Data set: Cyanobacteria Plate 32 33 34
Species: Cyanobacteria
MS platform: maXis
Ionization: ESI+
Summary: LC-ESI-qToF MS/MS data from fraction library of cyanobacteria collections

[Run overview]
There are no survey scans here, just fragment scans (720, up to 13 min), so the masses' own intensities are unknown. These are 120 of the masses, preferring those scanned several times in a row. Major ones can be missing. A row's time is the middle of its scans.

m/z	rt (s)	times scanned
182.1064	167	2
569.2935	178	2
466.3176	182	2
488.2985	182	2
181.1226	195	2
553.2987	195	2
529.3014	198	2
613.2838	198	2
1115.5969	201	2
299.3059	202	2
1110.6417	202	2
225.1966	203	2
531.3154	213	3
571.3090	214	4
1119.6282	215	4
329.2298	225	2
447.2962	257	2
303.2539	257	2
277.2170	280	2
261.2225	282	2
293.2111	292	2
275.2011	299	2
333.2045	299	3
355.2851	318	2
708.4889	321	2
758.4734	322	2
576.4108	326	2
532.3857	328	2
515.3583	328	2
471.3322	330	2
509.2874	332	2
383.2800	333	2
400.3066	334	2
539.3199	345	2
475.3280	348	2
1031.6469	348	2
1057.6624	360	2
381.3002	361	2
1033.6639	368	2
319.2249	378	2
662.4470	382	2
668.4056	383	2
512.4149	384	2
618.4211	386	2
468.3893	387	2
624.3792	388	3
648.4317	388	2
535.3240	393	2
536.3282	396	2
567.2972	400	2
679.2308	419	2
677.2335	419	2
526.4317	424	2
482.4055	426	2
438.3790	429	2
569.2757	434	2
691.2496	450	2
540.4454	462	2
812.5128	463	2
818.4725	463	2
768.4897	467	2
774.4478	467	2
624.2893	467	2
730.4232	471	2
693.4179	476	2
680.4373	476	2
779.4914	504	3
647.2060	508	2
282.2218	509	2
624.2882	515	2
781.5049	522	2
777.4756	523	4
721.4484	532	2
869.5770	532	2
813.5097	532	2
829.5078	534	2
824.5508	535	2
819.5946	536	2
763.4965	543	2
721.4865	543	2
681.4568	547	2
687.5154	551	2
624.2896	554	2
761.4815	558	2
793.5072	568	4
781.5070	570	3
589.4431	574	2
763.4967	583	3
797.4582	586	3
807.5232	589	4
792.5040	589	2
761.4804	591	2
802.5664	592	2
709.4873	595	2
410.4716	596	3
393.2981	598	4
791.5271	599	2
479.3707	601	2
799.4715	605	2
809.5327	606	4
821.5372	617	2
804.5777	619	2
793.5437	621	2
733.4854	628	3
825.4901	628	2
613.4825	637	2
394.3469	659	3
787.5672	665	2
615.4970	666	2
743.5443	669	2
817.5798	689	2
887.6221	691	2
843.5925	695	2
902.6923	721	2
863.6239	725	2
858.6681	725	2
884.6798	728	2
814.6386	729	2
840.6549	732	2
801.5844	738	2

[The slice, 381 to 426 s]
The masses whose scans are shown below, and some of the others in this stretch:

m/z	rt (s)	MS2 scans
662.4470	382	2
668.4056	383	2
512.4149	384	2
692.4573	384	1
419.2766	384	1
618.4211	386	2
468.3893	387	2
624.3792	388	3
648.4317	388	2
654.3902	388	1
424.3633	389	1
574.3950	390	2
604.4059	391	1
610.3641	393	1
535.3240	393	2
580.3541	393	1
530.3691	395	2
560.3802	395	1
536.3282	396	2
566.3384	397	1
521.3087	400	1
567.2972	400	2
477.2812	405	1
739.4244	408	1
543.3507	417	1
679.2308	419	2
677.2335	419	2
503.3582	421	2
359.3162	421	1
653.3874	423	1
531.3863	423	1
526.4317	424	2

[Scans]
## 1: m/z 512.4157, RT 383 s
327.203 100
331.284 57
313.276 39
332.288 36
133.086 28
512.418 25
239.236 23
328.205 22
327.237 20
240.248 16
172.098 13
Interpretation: [M+NH4]+ of C26H54O8; probably Dodecylheptaglycol, CCCCCCCCCCCCOCCOCCOCCOCCOCCOCCOCCO or a near isomer.

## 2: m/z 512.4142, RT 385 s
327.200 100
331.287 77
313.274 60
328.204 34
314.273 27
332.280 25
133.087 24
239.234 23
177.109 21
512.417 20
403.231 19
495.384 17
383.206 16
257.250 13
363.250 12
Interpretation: Best ion formula, uncertain: C26H58NO8+. This scan alone may not settle the call. Some main peaks are unassigned, so the spectrum may be mixed.

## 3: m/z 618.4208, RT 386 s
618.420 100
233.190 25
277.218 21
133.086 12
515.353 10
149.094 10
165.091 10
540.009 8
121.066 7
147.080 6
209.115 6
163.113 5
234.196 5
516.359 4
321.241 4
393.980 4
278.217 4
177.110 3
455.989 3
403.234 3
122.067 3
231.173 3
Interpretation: Best ion formula, uncertain: C32H60NO10+. The call may need more than this one scan.
Peaks:
  m/z 133.086 C6H13O3+
  m/z 147.080 C10H11O+
  m/z 165.091 C10H13O2+
  m/z 231.173 C16H23O+
  m/z 233.190 C16H25O+
  m/z 277.218 C18H29O2+
  m/z 321.241 C20H33O3+
  m/z 403.234 C20H35O8+
  m/z 618.420 C32H60NO10+ (precursor)
Ranked candidates for C32H56O10 [M+NH4]+:
  CCCCCCCCc1ccc(OCCOCCOCCOCCOCCOCCOCCOCCOC(C)=O)cc1 (0.18)
  CC(=O)OCCOCCOCCOCCOCCOCCOCCOCCOc1ccc(C(C)(C)CC(C)(C)C)cc1 (in silico) (0.07)
  other (0.75)

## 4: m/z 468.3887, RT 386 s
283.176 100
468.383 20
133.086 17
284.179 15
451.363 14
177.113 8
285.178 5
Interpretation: Ion C24H54NO7+, likely [M+NH4]+ of C24H50O7; structure open. Class: Organooxygen compounds.
Peaks:
  m/z 283.176 C12H27O7+
  m/z 451.363 C24H51O7+ loss of NH3

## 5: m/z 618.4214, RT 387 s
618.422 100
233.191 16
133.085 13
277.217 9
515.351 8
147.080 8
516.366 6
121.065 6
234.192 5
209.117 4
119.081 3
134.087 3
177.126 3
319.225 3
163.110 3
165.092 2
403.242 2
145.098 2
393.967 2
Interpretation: Best ion formula, uncertain: C32H60NO10+.
Peaks:
  m/z 121.065 C8H9O+
  m/z 133.085 C6H13O3+
  m/z 147.080 C10H11O+
  m/z 165.092 C10H13O2+
  m/z 177.126 C12H17O+
  m/z 209.117 C12H17O3+
  m/z 233.191 C16H25O+
  m/z 277.217 C18H29O2+
  m/z 319.225 C20H31O3+
  m/z 618.422 C32H60NO10+ (precursor)
Ranked candidates for C32H56O10 [M+NH4]+:
  CCCCCCCCc1ccc(OCCOCCOCCOCCOCCOCCOCCOCCC(=O)OC)cc1 (0.21)
  COC(=O)CCOCCOCCOCCOCCOCCOCCOCCOc1ccc(C(C)(C)CC(C)(C)C)cc1 (in silico) (0.04)
  other (0.75)

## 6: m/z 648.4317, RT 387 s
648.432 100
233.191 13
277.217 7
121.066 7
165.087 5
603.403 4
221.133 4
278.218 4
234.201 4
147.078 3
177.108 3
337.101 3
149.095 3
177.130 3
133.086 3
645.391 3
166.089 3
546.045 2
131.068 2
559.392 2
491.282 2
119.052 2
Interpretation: The ion is C33H62NO11+. This scan alone may not settle the call.

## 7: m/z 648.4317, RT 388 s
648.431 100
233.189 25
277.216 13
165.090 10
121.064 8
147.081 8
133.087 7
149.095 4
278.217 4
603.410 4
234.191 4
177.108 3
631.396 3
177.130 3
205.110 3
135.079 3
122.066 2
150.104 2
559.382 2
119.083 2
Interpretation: Ion C33H62NO11+, likely [M+NH4]+ of C33H58O11; structure open.
Peaks:
  m/z 121.064 C8H9O+
  m/z 147.081 C10H11O+
  m/z 149.095 C10H13O+
  m/z 165.090 C10H13O2+
  m/z 205.110 C12H15NO2+•
  m/z 233.189 C16H25O+
  m/z 277.216 C18H29O2+
  m/z 559.382 C30H55O9+ loss of C3H7NO2
  m/z 603.410 C32H59O10+ loss of CH3NO
  m/z 648.431 C33H62NO11+ (precursor)
Ranked candidates for C33H58O11 [M+NH4]+:
  CCCCCCCCc1ccc(OCCOCCOCCOCCOCCOCCOCCOCCOCCC(=O)O)cc1 (0.21)
  CCCCCCCCc1ccc(OCCOCCOCCOCCOCCOCCOCCOCCOCC(=O)OC)cc1 (0.10)
  CC(C)(C)CC(C)(C)c1ccc(OCCOCCOCCOCCOCCOCCOCCOCCOCCC(=O)O)cc1 (in silico) (0.03)
  other (0.66)

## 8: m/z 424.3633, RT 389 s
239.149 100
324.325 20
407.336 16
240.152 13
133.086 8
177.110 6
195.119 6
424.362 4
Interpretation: [M+NH4]+ of C22H46O6; probably Laureth-5, CCCCCCCCCCCCOCCOCCOCCOCCOCCO or a near isomer. Class: Organooxygen compounds.
Peaks:
  m/z 239.149 C10H23O6+
  m/z 324.325 C21H42NO+
  m/z 407.336 C22H47O6+ loss of NH3
  m/z 424.362 C22H50NO6+ (precursor)
Ranked candidates for C22H46O6 [M+NH4]+:
  Laureth-5, CCCCCCCCCCCCOCCOCCOCCOCCOCCO (0.42)
  CCCCCCCCCCC(C)OCCOCCOCCOCCOCCO (0.19)
  other (0.39)

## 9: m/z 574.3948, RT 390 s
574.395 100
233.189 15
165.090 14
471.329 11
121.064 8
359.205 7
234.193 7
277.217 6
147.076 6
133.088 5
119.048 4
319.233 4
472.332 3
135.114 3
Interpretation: Best ion formula, uncertain: C30H56NO9+.
Peaks:
  m/z 121.064 C8H9O+
  m/z 165.090 C10H13O2+
  m/z 233.189 C16H25O+
  m/z 277.217 C18H29O2+
  m/z 359.205 C18H31O7+
  m/z 471.329 C26H47O7+
  m/z 574.395 C30H56NO9+ (precursor)

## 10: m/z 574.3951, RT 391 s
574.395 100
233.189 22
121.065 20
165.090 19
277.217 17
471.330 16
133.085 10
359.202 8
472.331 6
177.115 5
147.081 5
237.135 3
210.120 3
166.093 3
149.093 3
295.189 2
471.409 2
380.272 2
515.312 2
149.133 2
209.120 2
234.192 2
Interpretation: Best ion formula, uncertain: C30H56NO9+.
Peaks:
  m/z 121.065 C8H9O+
  m/z 133.085 C6H13O3+
  m/z 147.081 C10H11O+
  m/z 149.133 C11H17+
  m/z 165.090 C10H13O2+
  m/z 177.115 C11H15NO+•
  m/z 233.189 C16H25O+
  m/z 237.135 C13H19NO3+•
  m/z 277.217 C18H29O2+
  m/z 295.189 C17H27O4+
  m/z 471.330 C26H47O7+
  m/z 574.395 C30H56NO9+ (precursor)

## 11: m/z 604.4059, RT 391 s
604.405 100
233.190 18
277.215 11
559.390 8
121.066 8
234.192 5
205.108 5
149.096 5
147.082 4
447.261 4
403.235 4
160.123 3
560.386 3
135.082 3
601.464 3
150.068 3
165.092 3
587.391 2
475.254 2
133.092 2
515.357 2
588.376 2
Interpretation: Ion C31H58NO10+, likely [M+NH4]+ of C31H54O10; structure open. This scan alone may not settle the call.
Peaks:
  m/z 149.096 C10H13O+
  m/z 150.068 C9H10O2+•
  m/z 165.092 C10H13O2+
  m/z 205.108 C9H17O5+
  m/z 233.190 C16H25O+
  m/z 277.215 C18H29O2+
  m/z 447.261 C22H39O9+
  m/z 475.254 C23H39O10+
  m/z 515.357 C28H51O8+ loss of C3H7NO2
  m/z 588.376 C30H54NO10+ loss of CH4
  m/z 604.405 C31H58NO10+ (precursor)

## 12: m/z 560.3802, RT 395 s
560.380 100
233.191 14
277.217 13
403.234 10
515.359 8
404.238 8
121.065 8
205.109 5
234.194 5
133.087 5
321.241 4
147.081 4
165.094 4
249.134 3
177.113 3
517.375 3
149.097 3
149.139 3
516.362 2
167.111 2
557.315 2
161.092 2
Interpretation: The ion is C29H54NO9+.
Peaks:
  m/z 121.065 C8H9O+
  m/z 147.081 C10H11O+
  m/z 149.097 C10H13O+
  m/z 177.113 C8H17O4+
  m/z 205.109 C12H15NO2+•
  m/z 233.191 C16H25O+
  m/z 249.134 C11H21O6+
  m/z 277.217 C18H29O2+
  m/z 321.241 C20H33O3+
  m/z 403.234 C20H35O8+
  m/z 515.359 C28H51O8+ loss of CH3NO
  m/z 517.375 C28H53O8+ loss of HNCO
  m/z 560.380 C29H54NO9+ (precursor)

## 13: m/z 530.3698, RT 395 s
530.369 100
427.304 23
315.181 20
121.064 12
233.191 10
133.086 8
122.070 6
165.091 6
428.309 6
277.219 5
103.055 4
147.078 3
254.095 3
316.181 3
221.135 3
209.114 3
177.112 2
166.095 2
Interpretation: Small ions: 133.086 C6H13O3+, 103.055 C8H7+. Often a marker: 133.086 (polyethylene glycol unit); isomers are possible.

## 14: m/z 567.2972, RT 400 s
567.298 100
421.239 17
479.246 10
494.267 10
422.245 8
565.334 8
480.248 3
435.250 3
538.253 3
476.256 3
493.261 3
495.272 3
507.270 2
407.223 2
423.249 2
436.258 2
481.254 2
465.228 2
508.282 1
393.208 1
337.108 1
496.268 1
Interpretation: Ion C34H39N4O4+, likely [M+H]+ of C34H38N4O4; structure open.
Peaks:
  m/z 337.108 C21H13N4O+
  m/z 421.239 C28H29N4+
  m/z 435.250 C28H35O4+
  m/z 436.258 C26H34N3O3+
  m/z 465.228 C29H29N4O2+
  m/z 479.246 C30H31N4O2+ loss of C4H8O2
  m/z 493.261 C31H33N4O2+ loss of C3H6O2
  m/z 494.267 C33H36NO3+ loss of CH3N3O
  m/z 567.298 C34H39N4O4+ (precursor)

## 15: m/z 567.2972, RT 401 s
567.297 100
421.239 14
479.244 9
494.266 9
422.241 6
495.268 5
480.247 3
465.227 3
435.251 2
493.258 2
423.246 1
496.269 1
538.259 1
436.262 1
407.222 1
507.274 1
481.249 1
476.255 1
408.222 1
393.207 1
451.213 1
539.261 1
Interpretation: Ion C34H39N4O4+, likely [M+H]+ of C34H38N4O4; structure open. Class: Tetrapyrroles and derivatives.
Peaks:
  m/z 421.239 C28H29N4+
  m/z 451.213 C28H27N4O2+
  m/z 465.227 C29H29N4O2+
  m/z 479.244 C30H31N4O2+ loss of C4H8O2
  m/z 493.258 C31H33N4O2+ loss of C3H6O2
  m/z 494.266 C33H36NO3+ loss of CH3N3O
  m/z 507.274 C32H35N4O2+ loss of C2H4O2
  m/z 567.297 C34H39N4O4+ (precursor)

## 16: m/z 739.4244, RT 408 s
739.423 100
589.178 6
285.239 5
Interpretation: The ion is C37H64NaO13+. This ion alone may not settle the call.

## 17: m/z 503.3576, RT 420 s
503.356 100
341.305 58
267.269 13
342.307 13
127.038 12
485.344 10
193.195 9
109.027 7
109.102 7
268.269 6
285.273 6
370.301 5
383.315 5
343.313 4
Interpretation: Best ion formula, uncertain: C27H51O8+.
Peaks:
  m/z 109.027 C6H5O2+
  m/z 109.102 C8H13+
  m/z 127.038 C6H7O3+
  m/z 193.195 C14H25+
  m/z 267.269 C18H35O+
  m/z 341.305 C21H41O3+
  m/z 383.315 C23H43O4+
  m/z 485.344 C27H49O7+ loss of H2O
  m/z 503.356 C27H51O8+ (precursor)

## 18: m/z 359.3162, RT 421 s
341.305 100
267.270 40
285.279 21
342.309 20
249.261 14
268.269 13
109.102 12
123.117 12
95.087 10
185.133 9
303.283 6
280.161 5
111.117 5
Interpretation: Likely the lipid MG 18:0 (C21H42O4, [M+H]+).
Peaks:
  m/z 95.087 C7H11+
  m/z 109.102 C8H13+
  m/z 111.117 C8H15+
  m/z 123.117 C9H15+
  m/z 267.270 C18H35O+ loss of C3H8O3
  m/z 285.279 C18H37O2+ loss of C3H6O2
  m/z 341.305 C21H41O3+ loss of H2O

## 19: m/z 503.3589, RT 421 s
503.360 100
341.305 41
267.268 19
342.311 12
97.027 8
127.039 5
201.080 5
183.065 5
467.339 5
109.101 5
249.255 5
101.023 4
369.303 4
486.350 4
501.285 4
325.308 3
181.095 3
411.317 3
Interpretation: Tentatively the lipid MGMG O-18:2 (C27H50O8, [M+H]+).
Peaks:
  m/z 101.023 C4H5O3+
  m/z 109.101 C8H13+
  m/z 127.039 C6H7O3+
  m/z 183.065 C9H11O4+
  m/z 267.268 C18H35O+
  m/z 341.305 C21H41O3+
  m/z 467.339 C27H47O6+ loss of 2 H2O
  m/z 503.360 C27H51O8+ (precursor)

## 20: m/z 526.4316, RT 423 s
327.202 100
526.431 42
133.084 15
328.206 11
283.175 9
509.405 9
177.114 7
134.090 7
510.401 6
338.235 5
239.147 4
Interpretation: Ion C27H60NO8+, likely [M+NH4]+ of C27H56O8; structure open.
Peaks:
  m/z 283.175 C12H27O7+
  m/z 327.202 C14H31O8+
  m/z 509.405 C27H57O8+ loss of NH3
  m/z 510.401 C26H56NO8+ loss of CH4
  m/z 526.431 C27H60NO8+ (precursor)
Ranked candidates for C27H56O8 [M+NH4]+:
  CCCCCCCCCCCC(C)OCCOCCOCCOCCOCCOCCOCCO (in silico) (0.07)
  CCCCC(CCCC)(CCCC)OCCOCCOCCOCCOCCOCCOCCO (0.03)
  CCCCCCC(CCCCCC)OCCOCCOCCOCCOCCOCCOCCO (in silico) (0.03)
  CCCCCCCCCCC(CC)OCCOCCOCCOCCOCCOCCOCCO (in silico) (0.03)
  other (0.84)

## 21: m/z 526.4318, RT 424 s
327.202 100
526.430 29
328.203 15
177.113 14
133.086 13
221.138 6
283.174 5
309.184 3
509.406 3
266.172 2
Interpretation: Ion C27H60NO8+, likely [M+NH4]+ of C27H56O8; structure open. Class: Organooxygen compounds.
Peaks:
  m/z 283.174 C12H27O7+
  m/z 327.202 C14H31O8+
  m/z 526.430 C27H60NO8+ (precursor)

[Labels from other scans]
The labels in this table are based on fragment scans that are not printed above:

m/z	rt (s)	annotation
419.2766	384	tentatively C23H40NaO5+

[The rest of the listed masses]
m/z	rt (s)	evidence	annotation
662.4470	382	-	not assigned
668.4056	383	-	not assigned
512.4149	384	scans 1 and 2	likely Dodecylheptaglycol or an isomer, C26H54O8 [M+NH4]+, usually a lab contaminant
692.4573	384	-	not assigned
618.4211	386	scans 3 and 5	tentatively C32H60NO10+
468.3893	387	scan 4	probably C24H50O7 [M+NH4]+
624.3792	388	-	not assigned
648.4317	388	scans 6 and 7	probably C33H58O11 [M+NH4]+
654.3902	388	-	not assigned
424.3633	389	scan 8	likely Laureth-5 or an isomer, C22H46O6 [M+NH4]+, usually a lab contaminant
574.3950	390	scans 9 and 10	tentatively C30H56NO9+
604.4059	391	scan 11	probably C31H54O10 [M+NH4]+
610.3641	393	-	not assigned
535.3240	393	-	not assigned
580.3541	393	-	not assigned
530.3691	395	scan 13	not assigned
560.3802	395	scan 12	C29H54NO9+
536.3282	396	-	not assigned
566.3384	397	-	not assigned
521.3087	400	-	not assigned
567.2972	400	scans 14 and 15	probably C34H38N4O4 [M+H]+
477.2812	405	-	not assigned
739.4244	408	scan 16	probably C37H64NaO13+
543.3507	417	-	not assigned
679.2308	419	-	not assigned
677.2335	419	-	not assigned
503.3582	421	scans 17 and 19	tentatively MGMG O-18:2, C27H50O8 [M+H]+
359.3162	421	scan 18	likely MG 18:0, C21H42O4 [M+H]+
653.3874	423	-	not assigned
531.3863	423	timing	probably [M+Na]+ of the molecule that gives 526.4317 (C27H56O8)
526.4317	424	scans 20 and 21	probably C27H56O8 [M+NH4]+

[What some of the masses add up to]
- At 424 s, 2 masses probably come from one molecule, C27H56O8: 526.4317 [M+NH4]+ and 531.3863 [M+Na]+.